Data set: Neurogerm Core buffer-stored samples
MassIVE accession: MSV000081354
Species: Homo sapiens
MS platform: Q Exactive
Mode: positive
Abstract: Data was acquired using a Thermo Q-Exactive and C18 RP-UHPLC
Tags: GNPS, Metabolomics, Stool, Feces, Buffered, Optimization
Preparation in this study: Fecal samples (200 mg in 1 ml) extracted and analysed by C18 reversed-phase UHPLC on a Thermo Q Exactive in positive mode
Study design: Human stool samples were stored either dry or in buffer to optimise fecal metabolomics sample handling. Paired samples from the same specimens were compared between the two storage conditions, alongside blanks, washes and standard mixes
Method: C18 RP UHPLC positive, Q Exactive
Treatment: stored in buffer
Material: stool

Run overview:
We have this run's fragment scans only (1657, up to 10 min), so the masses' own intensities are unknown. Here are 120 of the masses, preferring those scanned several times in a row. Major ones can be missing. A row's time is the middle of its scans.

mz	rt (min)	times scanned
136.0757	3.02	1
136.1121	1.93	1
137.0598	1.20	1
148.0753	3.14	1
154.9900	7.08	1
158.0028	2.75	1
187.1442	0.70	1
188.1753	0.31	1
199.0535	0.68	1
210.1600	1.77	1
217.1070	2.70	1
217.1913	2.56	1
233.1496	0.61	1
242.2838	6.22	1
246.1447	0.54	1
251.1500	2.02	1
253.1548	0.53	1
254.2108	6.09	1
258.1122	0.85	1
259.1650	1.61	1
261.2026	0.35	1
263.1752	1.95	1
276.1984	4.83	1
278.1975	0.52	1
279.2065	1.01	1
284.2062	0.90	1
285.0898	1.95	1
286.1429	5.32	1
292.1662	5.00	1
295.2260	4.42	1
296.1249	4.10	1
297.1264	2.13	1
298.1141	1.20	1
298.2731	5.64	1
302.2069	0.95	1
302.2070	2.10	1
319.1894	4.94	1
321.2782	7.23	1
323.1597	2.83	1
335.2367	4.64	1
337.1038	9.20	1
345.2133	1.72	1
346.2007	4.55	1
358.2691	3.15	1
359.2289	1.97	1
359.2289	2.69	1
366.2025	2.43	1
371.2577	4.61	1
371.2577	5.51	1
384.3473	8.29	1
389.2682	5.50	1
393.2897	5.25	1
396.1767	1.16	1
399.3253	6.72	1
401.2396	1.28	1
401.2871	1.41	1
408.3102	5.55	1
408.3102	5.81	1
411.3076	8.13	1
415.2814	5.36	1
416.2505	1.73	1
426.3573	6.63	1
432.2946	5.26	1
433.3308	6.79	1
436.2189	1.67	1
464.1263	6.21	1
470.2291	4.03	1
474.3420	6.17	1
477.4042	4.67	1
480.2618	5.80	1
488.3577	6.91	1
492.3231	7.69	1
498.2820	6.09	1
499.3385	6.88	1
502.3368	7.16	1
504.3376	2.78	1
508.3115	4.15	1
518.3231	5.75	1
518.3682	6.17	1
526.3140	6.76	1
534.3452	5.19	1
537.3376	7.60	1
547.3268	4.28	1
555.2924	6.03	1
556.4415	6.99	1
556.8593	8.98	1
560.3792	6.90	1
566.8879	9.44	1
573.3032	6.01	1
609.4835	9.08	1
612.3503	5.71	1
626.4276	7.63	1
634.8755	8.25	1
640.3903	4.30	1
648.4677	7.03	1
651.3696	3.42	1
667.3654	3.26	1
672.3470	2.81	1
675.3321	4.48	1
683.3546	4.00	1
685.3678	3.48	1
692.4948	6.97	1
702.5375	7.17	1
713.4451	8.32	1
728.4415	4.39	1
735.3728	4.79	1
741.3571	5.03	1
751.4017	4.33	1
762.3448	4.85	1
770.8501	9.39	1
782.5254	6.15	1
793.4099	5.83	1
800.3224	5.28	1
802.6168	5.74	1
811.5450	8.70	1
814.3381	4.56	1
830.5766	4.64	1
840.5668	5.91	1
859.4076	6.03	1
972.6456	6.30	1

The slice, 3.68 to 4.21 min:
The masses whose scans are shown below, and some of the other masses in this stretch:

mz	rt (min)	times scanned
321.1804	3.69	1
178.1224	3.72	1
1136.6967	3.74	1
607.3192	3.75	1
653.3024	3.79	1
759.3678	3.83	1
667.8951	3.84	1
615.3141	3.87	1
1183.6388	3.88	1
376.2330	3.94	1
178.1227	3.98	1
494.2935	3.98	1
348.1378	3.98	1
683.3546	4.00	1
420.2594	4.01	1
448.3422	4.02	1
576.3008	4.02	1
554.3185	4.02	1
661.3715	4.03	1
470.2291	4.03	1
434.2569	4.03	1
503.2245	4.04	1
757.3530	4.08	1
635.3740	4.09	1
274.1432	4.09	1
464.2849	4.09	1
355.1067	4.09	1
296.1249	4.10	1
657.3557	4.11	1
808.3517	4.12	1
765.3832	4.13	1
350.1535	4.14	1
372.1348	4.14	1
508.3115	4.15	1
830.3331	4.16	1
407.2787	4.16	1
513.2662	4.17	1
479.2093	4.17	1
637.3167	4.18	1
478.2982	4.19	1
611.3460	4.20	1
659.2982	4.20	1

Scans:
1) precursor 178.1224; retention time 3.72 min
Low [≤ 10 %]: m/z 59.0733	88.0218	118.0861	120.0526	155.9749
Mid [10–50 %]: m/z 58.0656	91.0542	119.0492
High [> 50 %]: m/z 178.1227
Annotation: Ion formula C11H16NO+; adduct and structure open. Class: Benzene and substituted derivatives.
Peak assignments:
  178.1227: C11H16NO+ precursor
  119.0492: C8H7O+ (loss of C3H9N)
  91.0542: C7H7+ (loss of C4H9NO)
  58.0656: C3H8N+ (loss of C8H8O)
Chance of each structure for C11H16NO [M]+:
  (3-formylphenyl)methyl-trimethylazanium, C[N+](C)(C)Cc1cccc(C=O)c1 0.34
  (2-formylphenyl)methyl-trimethylazanium, C[N+](C)(C)Cc1ccccc1C=O 0.27
  trimethyl(phenacyl)azanium, C[N+](C)(C)CC(=O)c1ccccc1 0.16
  (4-formylphenyl)methyl-trimethylazanium, C[N+](C)(C)Cc1ccc(C=O)cc1 0.04
  not listed 0.19

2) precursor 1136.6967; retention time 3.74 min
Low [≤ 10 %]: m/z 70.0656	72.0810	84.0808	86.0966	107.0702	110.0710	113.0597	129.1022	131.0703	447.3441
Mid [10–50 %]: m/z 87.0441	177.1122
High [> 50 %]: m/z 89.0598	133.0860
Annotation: [M+NH4]+ of C50H102O26; best candidate, uncertain: OCCOCCOCCOCCOCCOCCOCCOCCOCCOCCOCCOCCOCCOCCOCCOCCOCCOCCOCCOCCOCCOCCOCCOCCOCCO.
Peak assignments:
  177.1122: C8H17O4+
  133.0860: C6H13O3+
  131.0703: C6H11O3+
  89.0598: C4H9O2+
  87.0441: C4H7O2+
Chance of each structure for C50H102O26 [M+NH4]+:
  OCCOCCOCCOCCOCCOCCOCCOCCOCCOCCOCCOCCOCCOCCOCCOCCOCCOCCOCCOCCOCCOCCOCCOCCOCCO 0.66
  not listed 0.34

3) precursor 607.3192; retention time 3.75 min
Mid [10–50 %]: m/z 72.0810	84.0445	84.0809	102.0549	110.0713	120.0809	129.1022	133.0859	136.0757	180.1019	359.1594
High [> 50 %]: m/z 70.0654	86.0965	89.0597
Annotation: Small ions: 136.0757 C8H10NO+, 133.0859 C6H13O3+, 129.1022 C6H13N2O+, 120.0809 C8H10N+, 110.0713 C5H8N3+, 102.0549 C4H8NO2+, 89.0597 C4H9O2+, 86.0965 C5H12N+, 84.0809 C5H10N+, 84.0445 C4H6NO+, 72.0810 C4H10N+, 70.0654 C4H8N+. Commonly read as 136.0757 (tyrosine immonium), 133.0859 (polyethylene glycol unit), 120.0809 (phenylalanine immonium), though other structures fit.

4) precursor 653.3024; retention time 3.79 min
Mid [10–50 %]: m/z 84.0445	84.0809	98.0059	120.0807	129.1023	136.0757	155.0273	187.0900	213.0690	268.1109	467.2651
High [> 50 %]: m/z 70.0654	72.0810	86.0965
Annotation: Small ions: 136.0757 C8H10NO+, 129.1023 C6H13N2O+, 120.0807 C8H10N+, 86.0965 C5H12N+, 84.0809 C5H10N+, 84.0445 C4H6NO+, 72.0810 C4H10N+, 70.0654 C4H8N+. Commonly read as 136.0757 (tyrosine immonium), 120.0807 (phenylalanine immonium), 86.0965 (leucine or isoleucine immonium), though other structures fit.

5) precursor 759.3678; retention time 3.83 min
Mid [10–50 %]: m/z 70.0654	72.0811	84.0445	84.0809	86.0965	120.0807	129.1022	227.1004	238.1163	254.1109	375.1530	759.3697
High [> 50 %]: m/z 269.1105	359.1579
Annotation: Small ions: 129.1022 C6H13N2O+, 120.0807 C8H10N+, 86.0965 C5H12N+, 84.0809 C5H10N+, 84.0445 C4H6NO+, 72.0811 C4H10N+, 70.0654 C4H8N+. Commonly read as 120.0807 (phenylalanine immonium), 86.0965 (leucine or isoleucine immonium), 84.0809 (lysine or pipecolate immonium), though other structures fit.

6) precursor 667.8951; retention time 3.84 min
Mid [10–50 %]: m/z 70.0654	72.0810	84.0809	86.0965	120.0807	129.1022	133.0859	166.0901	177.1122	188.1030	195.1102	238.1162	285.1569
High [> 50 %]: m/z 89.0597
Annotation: Small ions: 133.0859 C6H13O3+, 129.1022 C6H13N2O+, 120.0807 C8H10N+, 89.0597 C4H9O2+, 86.0965 C5H12N+, 84.0809 C5H10N+, 72.0810 C4H10N+, 70.0654 C4H8N+. Commonly read as 133.0859 (polyethylene glycol unit), 89.0597 (polyethylene glycol unit), 86.0965 (leucine or isoleucine immonium), though other structures fit.

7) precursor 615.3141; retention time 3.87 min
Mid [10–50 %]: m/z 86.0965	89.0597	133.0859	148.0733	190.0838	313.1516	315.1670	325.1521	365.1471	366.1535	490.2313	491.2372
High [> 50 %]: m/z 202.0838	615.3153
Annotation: [M+Na]+ of C33H44N4O6; best candidate, uncertain: Urobilinogen, CCC1=C(C)C(Cc2[nH]c(Cc3[nH]c(CC4NC(=O)C(C)=C4CC)c(C)c3CCC(=O)O)c(CCC(=O)O)c2C)NC1=O. Class: Tetrapyrroles and derivatives.
Peak assignments:
  615.3153: C33H44N4NaO6+ precursor
  491.2372: C26H34N3NaO5+•
  202.0838: C10H13NNaO2+
  190.0838: C9H13NNaO2+
  148.0733: C7H11NNaO+
  86.0965: C5H12N+
Chance of each structure for C33H44N4O6 [M+Na]+:
  Urobilinogen, CCC1=C(C)C(Cc2[nH]c(Cc3[nH]c(CC4NC(=O)C(C)=C4CC)c(C)c3CCC(=O)O)c(CCC(=O)O)c2C)NC1=O 0.63
  CCC1=C(C)C(Cc2[nH]c(Cc3[nH]c(CC4NC(=O)C(CC)=C4C)c(C)c3CCC(=O)O)c(CCC(=O)O)c2C)NC1=O 0.04
  not listed 0.33

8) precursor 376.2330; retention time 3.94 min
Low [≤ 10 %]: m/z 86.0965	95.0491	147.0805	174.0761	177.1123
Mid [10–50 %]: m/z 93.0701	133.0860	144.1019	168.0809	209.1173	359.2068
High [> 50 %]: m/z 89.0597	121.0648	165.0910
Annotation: Ion formula C18H34NO7+; adduct and structure open. Class: Phenol ethers.
Peak assignments:
  359.2068: C18H31O7+ (loss of NH3)
  177.1123: C8H17O4+ (loss of C10H17NO3)
  174.0761: C7H12NO4+
  168.0809: C12H10N+
  165.0910: C10H13O2+
  147.0805: C10H11O+
  133.0860: C6H13O3+
  121.0648: C8H9O+
  95.0491: C6H7O+
  93.0701: C7H9+
  89.0597: C4H9O2+

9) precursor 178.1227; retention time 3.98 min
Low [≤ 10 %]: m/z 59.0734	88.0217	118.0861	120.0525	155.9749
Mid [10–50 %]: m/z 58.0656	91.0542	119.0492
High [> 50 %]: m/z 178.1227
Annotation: Ion formula C11H16NO+; adduct and structure open. Class: Benzene and substituted derivatives.
Peak assignments:
  178.1227: C11H16NO+ precursor
  119.0492: C8H7O+ (loss of C3H9N)
  91.0542: C7H7+ (loss of C4H9NO)
  58.0656: C3H8N+ (loss of C8H8O)
Chance of each structure for C11H16NO [M]+:
  (3-formylphenyl)methyl-trimethylazanium, C[N+](C)(C)Cc1cccc(C=O)c1 0.34
  (2-formylphenyl)methyl-trimethylazanium, C[N+](C)(C)Cc1ccccc1C=O 0.27
  trimethyl(phenacyl)azanium, C[N+](C)(C)CC(=O)c1ccccc1 0.16
  (4-formylphenyl)methyl-trimethylazanium, C[N+](C)(C)Cc1ccc(C=O)cc1 0.04
  not listed 0.19

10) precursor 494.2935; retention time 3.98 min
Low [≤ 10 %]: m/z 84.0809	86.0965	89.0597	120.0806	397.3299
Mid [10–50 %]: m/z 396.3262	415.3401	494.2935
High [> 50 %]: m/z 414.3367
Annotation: Ion C27H44NO5S+, likely [M+H]+ of C27H43NO5S; structure open.
Peak assignments:
  494.2935: C27H44NO5S+ precursor
  414.3367: C27H44NO2+ (loss of SO3)
  396.3262: C27H42NO+ (loss of H2O4S)

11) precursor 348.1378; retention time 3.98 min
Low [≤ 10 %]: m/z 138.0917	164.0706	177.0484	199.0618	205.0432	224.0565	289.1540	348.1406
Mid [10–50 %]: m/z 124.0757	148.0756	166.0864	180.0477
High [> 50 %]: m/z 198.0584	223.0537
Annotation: Candidate ion formulas, none certain: C17H22N3O3S+, score 0.59. Top candidate: [M+H]+ of C17H21N3O3S. Under C17H22N3O3S+: fragment formulas: 289.1540 C16H21N2O3+, 223.0537 C10H11N2O2S+, 205.0432 C10H9N2OS+, 198.0584 C9H12NO2S+, 180.0477 C9H10NOS+, 177.0484 C9H9N2S+, 166.0864 C9H12NO2+, 164.0706 C9H10NO2+, 148.0756 C9H10NO+, 138.0917 C8H12NO+, 124.0757 C7H10NO+.

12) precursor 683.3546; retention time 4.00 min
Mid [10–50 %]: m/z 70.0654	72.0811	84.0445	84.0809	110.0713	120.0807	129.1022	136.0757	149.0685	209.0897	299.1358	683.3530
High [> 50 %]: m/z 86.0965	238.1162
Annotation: Small ions: 136.0757 C8H10NO+, 129.1022 C6H13N2O+, 120.0807 C8H10N+, 110.0713 C5H8N3+, 86.0965 C5H12N+, 84.0809 C5H10N+, 84.0445 C4H6NO+, 72.0811 C4H10N+, 70.0654 C4H8N+. Commonly read as 120.0807 (phenylalanine immonium), 86.0965 (leucine or isoleucine immonium), 84.0809 (lysine or pipecolate immonium), though other structures fit. Candidate ion formulas, none certain: C37H51N2O10+, score 0.38; C38H47N6O6+, score 0.11.

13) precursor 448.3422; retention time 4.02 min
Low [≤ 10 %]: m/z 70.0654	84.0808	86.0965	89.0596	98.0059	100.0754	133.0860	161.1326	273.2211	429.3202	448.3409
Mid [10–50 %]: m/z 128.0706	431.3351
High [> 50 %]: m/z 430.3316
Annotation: Ion formula C27H46NO4+; adduct and structure open. Class: Steroids and steroid derivatives.
Peak assignments:
  448.3409: C27H46NO4+ precursor
  430.3316: C27H44NO3+ (loss of H2O)
  128.0706: C6H10NO2+
  86.0965: C5H12N+

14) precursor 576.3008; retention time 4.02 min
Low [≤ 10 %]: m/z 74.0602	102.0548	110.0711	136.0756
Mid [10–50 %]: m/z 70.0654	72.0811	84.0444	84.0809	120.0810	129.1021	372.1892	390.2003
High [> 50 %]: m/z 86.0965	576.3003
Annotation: Best ion formula, uncertain: C26H43N5NaO8+. Class: Carboxylic acids and derivatives. This ion alone may not settle the call.
Peak assignments:
  576.3003: C26H43N5NaO8+ precursor
  390.2003: C18H29N3NaO5+ (loss of C8H14N2O3)
  136.0756: C8H10NO+
  129.1021: C6H13N2O+
  120.0810: C8H10N+
  110.0711: C5H8N3+
  102.0548: C4H8NO2+
  86.0965: C5H12N+
  84.0809: C5H10N+
  84.0444: C4H6NO+
  74.0602: C3H8NO+
  72.0811: C4H10N+
  70.0654: C4H8N+

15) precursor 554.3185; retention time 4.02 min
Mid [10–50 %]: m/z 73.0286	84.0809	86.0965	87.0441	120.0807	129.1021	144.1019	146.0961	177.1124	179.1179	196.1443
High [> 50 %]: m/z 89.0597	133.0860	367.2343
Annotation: Ion C26H44N5O8+, likely [M+H]+ of C26H43N5O8; structure open. Class: Carboxylic acids and derivatives. This scan alone may not settle the call.
Peak assignments:
  196.1443: C10H18N3O+
  179.1179: C10H15N2O+
  177.1124: C8H17O4+
  146.0961: C10H12N+
  144.1019: C7H14NO2+
  133.0860: C6H13O3+
  129.1021: C6H13N2O+
  120.0807: C8H10N+
  89.0597: C4H9O2+
  87.0441: C4H7O2+
  86.0965: C5H12N+
  84.0809: C5H10N+
  73.0286: C3H5O2+

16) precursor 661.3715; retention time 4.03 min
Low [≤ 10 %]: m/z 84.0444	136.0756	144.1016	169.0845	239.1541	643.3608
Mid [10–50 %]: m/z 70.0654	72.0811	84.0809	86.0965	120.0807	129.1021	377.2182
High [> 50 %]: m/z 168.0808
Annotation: Small ions: 136.0756 C8H10NO+, 129.1021 C6H13N2O+, 120.0807 C8H10N+, 86.0965 C5H12N+, 84.0809 C5H10N+, 84.0444 C4H6NO+, 72.0811 C4H10N+, 70.0654 C4H8N+. Commonly read as 86.0965 (leucine or isoleucine immonium), 84.0809 (lysine or pipecolate immonium), though other structures fit.

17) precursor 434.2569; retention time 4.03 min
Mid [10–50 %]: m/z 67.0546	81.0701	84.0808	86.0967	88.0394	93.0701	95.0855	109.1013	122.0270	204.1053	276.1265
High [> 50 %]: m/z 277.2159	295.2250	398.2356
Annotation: Ion C21H40NO6S+, likely [M+H]+ of C21H39NO6S; structure open.
Peak assignments:
  398.2356: C21H36NO4S+ (loss of 2 H2O)
  277.2159: C18H29O2+
  276.1265: C12H22NO4S+ (loss of C9H18O2)
  204.1053: C9H18NO2S+
  122.0270: C3H8NO2S+
  109.1013: C8H13+
  95.0855: C7H11+
  93.0701: C7H9+
  88.0394: C3H6NO2+
  86.0967: C5H12N+
  84.0808: C5H10N+
  81.0701: C6H9+
  67.0546: C5H7+

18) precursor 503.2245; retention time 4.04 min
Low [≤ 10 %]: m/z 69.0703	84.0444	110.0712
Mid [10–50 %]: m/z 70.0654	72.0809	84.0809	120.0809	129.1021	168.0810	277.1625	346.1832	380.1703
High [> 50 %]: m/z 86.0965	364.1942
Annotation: Small ions: 129.1021 C6H13N2O+, 120.0809 C8H10N+, 110.0712 C5H8N3+, 86.0965 C5H12N+, 84.0809 C5H10N+, 84.0444 C4H6NO+, 72.0809 C4H10N+, 70.0654 C4H8N+, 69.0703 C5H9+. Commonly read as 120.0809 (phenylalanine immonium), 86.0965 (leucine or isoleucine immonium), 84.0809 (lysine or pipecolate immonium), though other structures fit. Candidate ion formulas, none certain: C23H31N6O7+, score 0.09.

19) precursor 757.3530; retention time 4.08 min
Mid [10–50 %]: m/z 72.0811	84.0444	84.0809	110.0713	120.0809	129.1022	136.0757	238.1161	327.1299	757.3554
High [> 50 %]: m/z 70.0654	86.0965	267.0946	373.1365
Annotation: Small ions: 136.0757 C8H10NO+, 129.1022 C6H13N2O+, 120.0809 C8H10N+, 110.0713 C5H8N3+, 86.0965 C5H12N+, 84.0809 C5H10N+, 84.0444 C4H6NO+, 72.0811 C4H10N+, 70.0654 C4H8N+. Commonly read as 136.0757 (tyrosine immonium), 120.0809 (phenylalanine immonium), 110.0713 (histidine immonium), though other structures fit. Candidate ion formulas, none certain: C39H53N2O13+, score 0.10.

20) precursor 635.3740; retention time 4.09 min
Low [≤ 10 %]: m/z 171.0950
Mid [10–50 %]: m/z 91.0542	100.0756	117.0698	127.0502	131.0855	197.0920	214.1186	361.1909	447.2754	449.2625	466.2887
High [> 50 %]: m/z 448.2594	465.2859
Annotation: Likely CC(C)c1nc(CN(C)C(=O)NC(CCN2CCOCC2)C(=O)NC(CCC(N)Cc2ccccc2)Cc2ccccc2)cs1 (C35H50N6O3S, [M+H]+). Class: Carboxylic acids and derivatives.
Peak assignments:
  465.2859: C27H37N4O3+ (loss of C8H14N2S)
  448.2594: C27H34N3O3+ (loss of C8H17N3S)
  447.2754: C27H35N4O2+ (loss of C8H16N2OS)
  361.1909: C23H25N2O2+
  214.1186: C9H16N3O3+
  197.0920: C9H13N2O3+
  171.0950: C8H15N2S+ (*N(C)Cc1csc(C(C)C)n1)
  131.0855: C10H11+
  127.0502: C5H7N2O2+
  117.0698: C9H9+
  100.0756: C5H10NO+ methylene-morpholinium
  91.0542: C7H7+ benzyl/tropylium
Chance of each structure for C35H50N6O3S [M+H]+:
  CC(C)c1nc(CN(C)C(=O)NC(CCN2CCOCC2)C(=O)NC(CCC(N)Cc2ccccc2)Cc2ccccc2)cs1 0.75
  not listed 0.25

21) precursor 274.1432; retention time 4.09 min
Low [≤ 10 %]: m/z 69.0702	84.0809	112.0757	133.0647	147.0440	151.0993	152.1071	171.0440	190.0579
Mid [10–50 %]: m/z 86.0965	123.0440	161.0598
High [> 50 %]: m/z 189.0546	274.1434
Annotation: [M+H]+ of C16H19NO3; best candidate, uncertain: O=C(C=CC=Cc1ccc(O)c(O)c1)N1CCCCC1. Class: Piperidines.
Peak assignments:
  274.1434: C16H20NO3+ precursor
  189.0546: C11H9O3+ (loss of C5H11N)
  171.0440: C11H7O2+ (loss of C5H13NO)
  161.0598: C10H9O2+ (loss of C6H11NO)
  152.1071: C9H14NO+ (loss of C7H6O2)
  147.0440: C9H7O2+ (loss of C7H13NO)
  133.0647: C9H9O+ (loss of C7H11NO2)
  123.0440: C7H7O2+ (loss of C9H13NO)
  112.0757: C6H10NO+ (loss of C10H10O2)
  86.0965: C5H12N+ (loss of C11H8O3)
  84.0809: C5H10N+ (loss of C11H10O3)
  69.0702: C5H9+
Chance of each structure for C16H19NO3 [M+H]+:
  O=C(C=CC=Cc1ccc(O)c(O)c1)N1CCCCC1 0.66
  not listed 0.34

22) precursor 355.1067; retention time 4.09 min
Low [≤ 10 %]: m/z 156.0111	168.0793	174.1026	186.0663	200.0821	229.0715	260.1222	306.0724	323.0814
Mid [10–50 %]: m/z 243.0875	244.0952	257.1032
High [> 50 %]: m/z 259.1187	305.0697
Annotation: Ion C14H19N4O5S+, likely [M+H]+ of C14H18N4O5S; structure open.
Peak assignments:
  323.0814: C13H15N4O4S+ (loss of CH4O)
  305.0697: C13H13N4O3S+
  259.1187: C13H15N4O2+ (loss of CH4O3S)
  257.1032: C13H13N4O2+
  244.0952: C12H12N4O2+•
  243.0875: C12H11N4O2+
  229.0715: C11H9N4O2+
  200.0821: C11H10N3O+ (loss of C3H9NO4S)
  186.0663: C10H8N3O+ (loss of C4H11NO4S)
  168.0793: C4H14N3O2S+ (loss of C10H5NO3)
  156.0111: C6H6NO2S+ (loss of C8H13N3O3)

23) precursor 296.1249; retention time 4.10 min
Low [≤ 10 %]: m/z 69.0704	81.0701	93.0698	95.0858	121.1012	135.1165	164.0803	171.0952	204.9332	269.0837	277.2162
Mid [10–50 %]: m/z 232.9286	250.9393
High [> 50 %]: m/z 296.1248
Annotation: Comes out with scan 21, and the two masses fit one molecule, C16H19NO3, as [M+H]+ there and [M+Na]+ here. That would make the ion C16H19NNaO3+.

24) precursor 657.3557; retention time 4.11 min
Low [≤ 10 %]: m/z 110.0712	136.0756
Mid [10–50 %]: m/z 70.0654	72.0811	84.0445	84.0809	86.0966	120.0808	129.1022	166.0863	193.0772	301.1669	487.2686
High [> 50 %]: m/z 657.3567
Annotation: Comes out with scan 20, and the two masses fit one molecule, C35H50N6O3S, as [M+H]+ there and [M+Na]+ here. [M+Na]+ of C35H50N6O3S; best candidate, uncertain: CC(C)c1nc(CN(C)C(=O)NC(CCN2CCOCC2)C(=O)NC(CCC(N)Cc2ccccc2)Cc2ccccc2)cs1. This ion alone may not settle the call.
Peak assignments:
  657.3567: C35H50N6NaO3S+ precursor
  193.0772: C8H14N2NaS+
  166.0863: C9H12NO2+
  136.0756: C8H10NO+
  129.1022: C6H13N2O+
  120.0808: C8H10N+
  110.0712: C5H8N3+
  86.0966: C5H12N+
  84.0809: C5H10N+
  84.0445: C4H6NO+
  72.0811: C4H10N+
  70.0654: C4H8N+

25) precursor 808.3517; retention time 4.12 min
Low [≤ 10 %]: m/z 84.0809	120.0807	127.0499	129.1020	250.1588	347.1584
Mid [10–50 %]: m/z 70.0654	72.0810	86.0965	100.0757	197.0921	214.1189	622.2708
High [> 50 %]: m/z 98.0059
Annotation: Ion C40H54N7O7S2+, likely [M+H]+ of C40H53N7O7S2; structure open. Class: Carboxylic acids and derivatives.
Peak assignments:
  214.1189: C9H16N3O3+
  197.0921: C9H13N2O3+
  129.1020: C6H13N2O+
  127.0499: C5H7N2O2+
  120.0807: C8H10N+
  100.0757: C5H10NO+
  98.0059: C4H4NS+
  86.0965: C5H12N+
  84.0809: C5H10N+
  72.0810: C4H10N+
  70.0654: C4H8N+
Chance of each structure for C40H53N7O7S2 [M+H]+:
  CN(Cc1csc(C(C)(C)O)n1)C(=O)NC(CCN1CCOCC1)C(=O)NC(Cc1ccccc1)CC(O)C(Cc1ccccc1)NC(=O)OCc1cncs1 (in silico) 0.12
  not listed 0.88

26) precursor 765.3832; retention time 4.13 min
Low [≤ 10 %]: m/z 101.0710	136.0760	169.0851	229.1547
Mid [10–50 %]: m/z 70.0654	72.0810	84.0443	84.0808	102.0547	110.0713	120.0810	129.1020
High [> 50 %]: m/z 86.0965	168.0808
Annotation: Small ions: 136.0760 C8H10NO+, 120.0810 C8H10N+, 110.0713 C5H8N3+, 102.0547 C4H8NO2+, 101.0710 C4H9N2O+, 86.0965 C5H12N+, 84.0808 C5H10N+, 84.0443 C4H6NO+, 72.0810 C4H10N+, 70.0654 C4H8N+. Commonly read as 120.0810 (phenylalanine immonium), 86.0965 (leucine or isoleucine immonium), 84.0808 (lysine or pipecolate immonium), though other structures fit.

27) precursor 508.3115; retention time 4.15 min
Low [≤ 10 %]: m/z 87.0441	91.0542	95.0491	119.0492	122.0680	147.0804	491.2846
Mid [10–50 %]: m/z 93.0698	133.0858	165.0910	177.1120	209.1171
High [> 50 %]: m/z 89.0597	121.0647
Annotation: Likely OCCOCCOCCOCCOCCOCCOCCOCCOCCOc1ccccc1 (C24H42O10, [M+NH4]+). Class: Phenol ethers.
Peak assignments:
  491.2846: C24H43O10+ (loss of NH3)
  209.1171: C12H17O3+ (*CCOCCOCCOc1ccccc1)
  177.1120: C8H17O4+ (*CCOCCOCCOCCO)
  165.0910: C10H13O2+ (*CCOCCOc1ccccc1)
  147.0804: C10H11O+
  133.0858: C6H13O3+ (*CCOCCOCCO)
  121.0647: C8H9O+ (*CCOc1ccccc1)
  93.0698: C7H9+
  89.0597: C4H9O2+ (*CCOCCO)
  87.0441: C4H7O2+
Chance of each structure for C24H42O10 [M+NH4]+:
  OCCOCCOCCOCCOCCOCCOCCOCCOCCOc1ccccc1 0.76
  not listed 0.24

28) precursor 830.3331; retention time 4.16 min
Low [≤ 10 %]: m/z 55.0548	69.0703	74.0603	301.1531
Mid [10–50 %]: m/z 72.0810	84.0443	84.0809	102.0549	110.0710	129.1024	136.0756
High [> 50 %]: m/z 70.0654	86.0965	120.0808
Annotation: Elutes with scan 25, and the two masses fit one molecule, C40H53N7O7S2, as [M+H]+ there and [M+Na]+ here. That would make the ion C40H53N7NaO7S2+.
Peak assignments:
  136.0756: C8H10NO+
  129.1024: C6H13N2O+
  120.0808: C8H10N+
  110.0710: C5H8N3+
  102.0549: C4H8NO2+
  86.0965: C5H12N+
  84.0809: C5H10N+
  84.0443: C4H6NO+
  74.0603: C3H8NO+
  72.0810: C4H10N+
  70.0654: C4H8N+
  69.0703: C5H9+
  55.0548: C4H7+

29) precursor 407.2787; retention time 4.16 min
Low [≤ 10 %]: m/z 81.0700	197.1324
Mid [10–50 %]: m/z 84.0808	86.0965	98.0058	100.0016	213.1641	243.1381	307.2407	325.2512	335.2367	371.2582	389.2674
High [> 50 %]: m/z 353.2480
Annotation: Precursor loses H2O to 389.2674, 2 H2O to 371.2582, 3 H2O to 353.2480. Small ions: 86.0965 C5H12N+, 84.0808 C5H10N+, 81.0700 C6H9+. Commonly read as 86.0965 (leucine or isoleucine immonium), 84.0808 (lysine or pipecolate immonium), though other structures fit.

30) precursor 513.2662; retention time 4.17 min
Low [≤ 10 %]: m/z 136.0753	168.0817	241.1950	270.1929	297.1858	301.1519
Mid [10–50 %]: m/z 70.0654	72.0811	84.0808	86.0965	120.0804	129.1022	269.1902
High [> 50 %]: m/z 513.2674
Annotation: Elutes with scan 27, and together they fit one molecule, C24H42O10, as [M+NH4]+ there and [M+Na]+ here. From this scan alone: Small ions: 129.1022 C6H13N2O+, 120.0804 C8H10N+, 86.0965 C5H12N+, 84.0808 C5H10N+, 72.0811 C4H10N+, 70.0654 C4H8N+. Commonly read as 120.0804 (phenylalanine immonium), 86.0965 (leucine or isoleucine immonium), 84.0808 (lysine or pipecolate immonium), though other structures fit. Candidate ion formulas, none certain: C22H37N6O8+, score 0.13.

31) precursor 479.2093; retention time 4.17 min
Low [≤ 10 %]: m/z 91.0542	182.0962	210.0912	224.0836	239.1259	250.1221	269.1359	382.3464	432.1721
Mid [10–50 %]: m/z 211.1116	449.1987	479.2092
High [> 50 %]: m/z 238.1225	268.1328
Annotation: Ion C28H32ClN2O3+, likely [M+H]+ of C28H31ClN2O3; structure open. Class: Benzene and substituted derivatives.
Peak assignments:
  479.2092: C28H32ClN2O3+ precursor
  449.1987: C27H30ClN2O2+ (loss of CH2O)
  432.1721: C27H27ClNO2+ (loss of CH5NO)
  268.1328: C17H18NO2+
  250.1221: C17H16NO+
  238.1225: C16H16NO+
  224.0836: C12H15ClNO+
  211.1116: C15H15O+
  210.0912: C14H12NO+
  182.0962: C13H12N+
  91.0542: C7H7+

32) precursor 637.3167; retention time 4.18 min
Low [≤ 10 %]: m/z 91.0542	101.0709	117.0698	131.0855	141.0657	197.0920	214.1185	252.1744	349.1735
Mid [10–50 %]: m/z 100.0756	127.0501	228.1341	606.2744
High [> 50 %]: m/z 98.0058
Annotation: Likely CNC(=O)NC(CCN1CCOCC1)C(=O)NC(CCC(Cc1ccccc1)NC(=O)OCc1cncs1)Cc1ccccc1 (C33H44N6O5S, [M+H]+). Class: Carboxylic acids and derivatives.
Peak assignments:
  606.2744: C32H40N5O5S+ (loss of CH5N)
  349.1735: C22H25N2S+
  228.1341: C10H18N3O3+ (*C(=O)C(CCN1CCOCC1)NC(=O)NC)
  214.1185: C9H16N3O3+
  197.0920: C9H13N2O3+
  141.0657: C6H9N2O2+
  131.0855: C10H11+
  127.0501: C5H7N2O2+
  117.0698: C9H9+
  101.0709: C4H9N2O+
  100.0756: C5H10NO+ methylene-morpholinium
  98.0058: C4H4NS+ (*Cc1cncs1)
  91.0542: C7H7+ benzyl/tropylium
Chance of each structure for C33H44N6O5S [M+H]+:
  CNC(=O)NC(CCN1CCOCC1)C(=O)NC(CCC(Cc1ccccc1)NC(=O)OCc1cncs1)Cc1ccccc1 0.74
  not listed 0.26

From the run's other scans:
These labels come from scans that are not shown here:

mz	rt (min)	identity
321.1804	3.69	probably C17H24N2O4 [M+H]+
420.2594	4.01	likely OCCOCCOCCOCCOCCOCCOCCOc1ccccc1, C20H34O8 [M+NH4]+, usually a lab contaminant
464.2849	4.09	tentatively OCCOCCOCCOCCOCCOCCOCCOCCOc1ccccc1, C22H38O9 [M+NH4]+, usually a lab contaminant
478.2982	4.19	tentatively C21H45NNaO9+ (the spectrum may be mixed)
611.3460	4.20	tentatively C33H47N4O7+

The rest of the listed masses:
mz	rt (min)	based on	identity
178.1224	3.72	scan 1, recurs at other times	C11H16NO+ (perhaps background, or a peak's tail)
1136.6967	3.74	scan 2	tentatively OCCOCCOCCOCCOCCOCCOCCOCCOCCOCCOCCOCCOCCOCCOCCOCCOCCOCCOCCOCCOCCOCCOCCOCCOCCO, C50H102O26 [M+NH4]+, usually a lab contaminant
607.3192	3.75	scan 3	unassigned
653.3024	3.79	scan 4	unassigned
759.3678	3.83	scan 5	unassigned
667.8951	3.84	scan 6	unassigned
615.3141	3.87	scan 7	tentatively Urobilinogen, C33H44N4O6 [M+Na]+
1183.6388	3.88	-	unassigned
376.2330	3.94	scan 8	C18H34NO7+, in a PEG-type series, so probably a contaminant
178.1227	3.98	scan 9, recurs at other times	C11H16NO+ (perhaps background, or a peak's tail)
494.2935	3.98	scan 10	probably C27H43NO5S [M+H]+
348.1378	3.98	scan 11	unassigned
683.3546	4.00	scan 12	unassigned
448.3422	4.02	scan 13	C27H46NO4+
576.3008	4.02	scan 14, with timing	probably [M+Na]+ of the molecule that gives 554.3185 (C26H43N5O8)
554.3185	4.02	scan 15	probably C26H43N5O8 [M+H]+
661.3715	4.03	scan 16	unassigned
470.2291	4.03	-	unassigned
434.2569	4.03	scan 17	probably C21H39NO6S [M+H]+
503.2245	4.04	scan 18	unassigned
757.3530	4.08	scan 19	unassigned
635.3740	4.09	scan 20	likely CC(C)c1nc(CN(C)C(=O)NC(CCN2CCOCC2)C(=O)NC(CCC(N)Cc2ccccc2)Cc2ccccc2)cs1, C35H50N6O3S [M+H]+
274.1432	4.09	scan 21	tentatively O=C(C=CC=Cc1ccc(O)c(O)c1)N1CCCCC1, C16H19NO3 [M+H]+
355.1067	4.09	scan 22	probably C14H18N4O5S [M+H]+
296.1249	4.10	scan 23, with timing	probably [M+Na]+ of the molecule that gives 274.1432 (tentatively O=C(C=CC=Cc1ccc(O)c(O)c1)N1CCCCC1)
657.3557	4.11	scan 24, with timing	probably [M+Na]+ of the molecule that gives 635.3740 (C35H50N6O3S)
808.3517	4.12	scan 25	probably C40H53N7O7S2 [M+H]+
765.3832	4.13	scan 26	unassigned
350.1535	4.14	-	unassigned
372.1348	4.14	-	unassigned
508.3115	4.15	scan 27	likely OCCOCCOCCOCCOCCOCCOCCOCCOCCOc1ccccc1, C24H42O10 [M+NH4]+, usually a lab contaminant
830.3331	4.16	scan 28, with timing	probably [M+Na]+ of the molecule that gives 808.3517 (C40H53N7O7S2)
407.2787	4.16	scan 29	unassigned
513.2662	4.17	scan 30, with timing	probably [M+Na]+ of the molecule that gives 508.3115 (likely OCCOCCOCCOCCOCCOCCOCCOCCOCCOc1ccccc1), usually a lab contaminant
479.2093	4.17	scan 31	probably C28H31ClN2O3 [M+H]+
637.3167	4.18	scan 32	likely CNC(=O)NC(CCN1CCOCC1)C(=O)NC(CCC(Cc1ccccc1)NC(=O)OCc1cncs1)Cc1ccccc1, C33H44N6O5S [M+H]+
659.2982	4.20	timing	probably [M+Na]+ of the molecule that gives 637.3167 (C33H44N6O5S)

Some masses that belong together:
- At 4.02 min, 2 masses probably come from one molecule, C26H43N5O8: 554.3185 [M+H]+ and 576.3008 [M+Na]+.
- At 4.09 min, 2 masses probably come from one molecule, likely CC(C)c1nc(CN(C)C(=O)NC(CCN2CCOCC2)C(=O)NC(CCC(N)Cc2ccccc2)Cc2ccccc2)cs1 (C35H50N6O3S): 635.3740 [M+H]+ and 657.3557 [M+Na]+.
- At 4.09 min, 2 masses probably come from one molecule, tentatively O=C(C=CC=Cc1ccc(O)c(O)c1)N1CCCCC1 (C16H19NO3): 274.1432 [M+H]+ and 296.1249 [M+Na]+.
- At 4.12 min, 2 masses probably come from one molecule, C40H53N7O7S2: 808.3517 [M+H]+ and 830.3331 [M+Na]+.
- At 4.15 min, 2 masses probably come from one molecule, likely OCCOCCOCCOCCOCCOCCOCCOCCOCCOc1ccccc1 (C24H42O10), usually a lab contaminant: 508.3115 [M+NH4]+ and 513.2662 [M+Na]+.
- At 4.18 min, 2 masses probably come from one molecule, likely CNC(=O)NC(CCN1CCOCC1)C(=O)NC(CCC(Cc1ccccc1)NC(=O)OCc1cncs1)Cc1ccccc1 (C33H44N6O5S): 637.3167 [M+H]+ and 659.2982 [M+Na]+.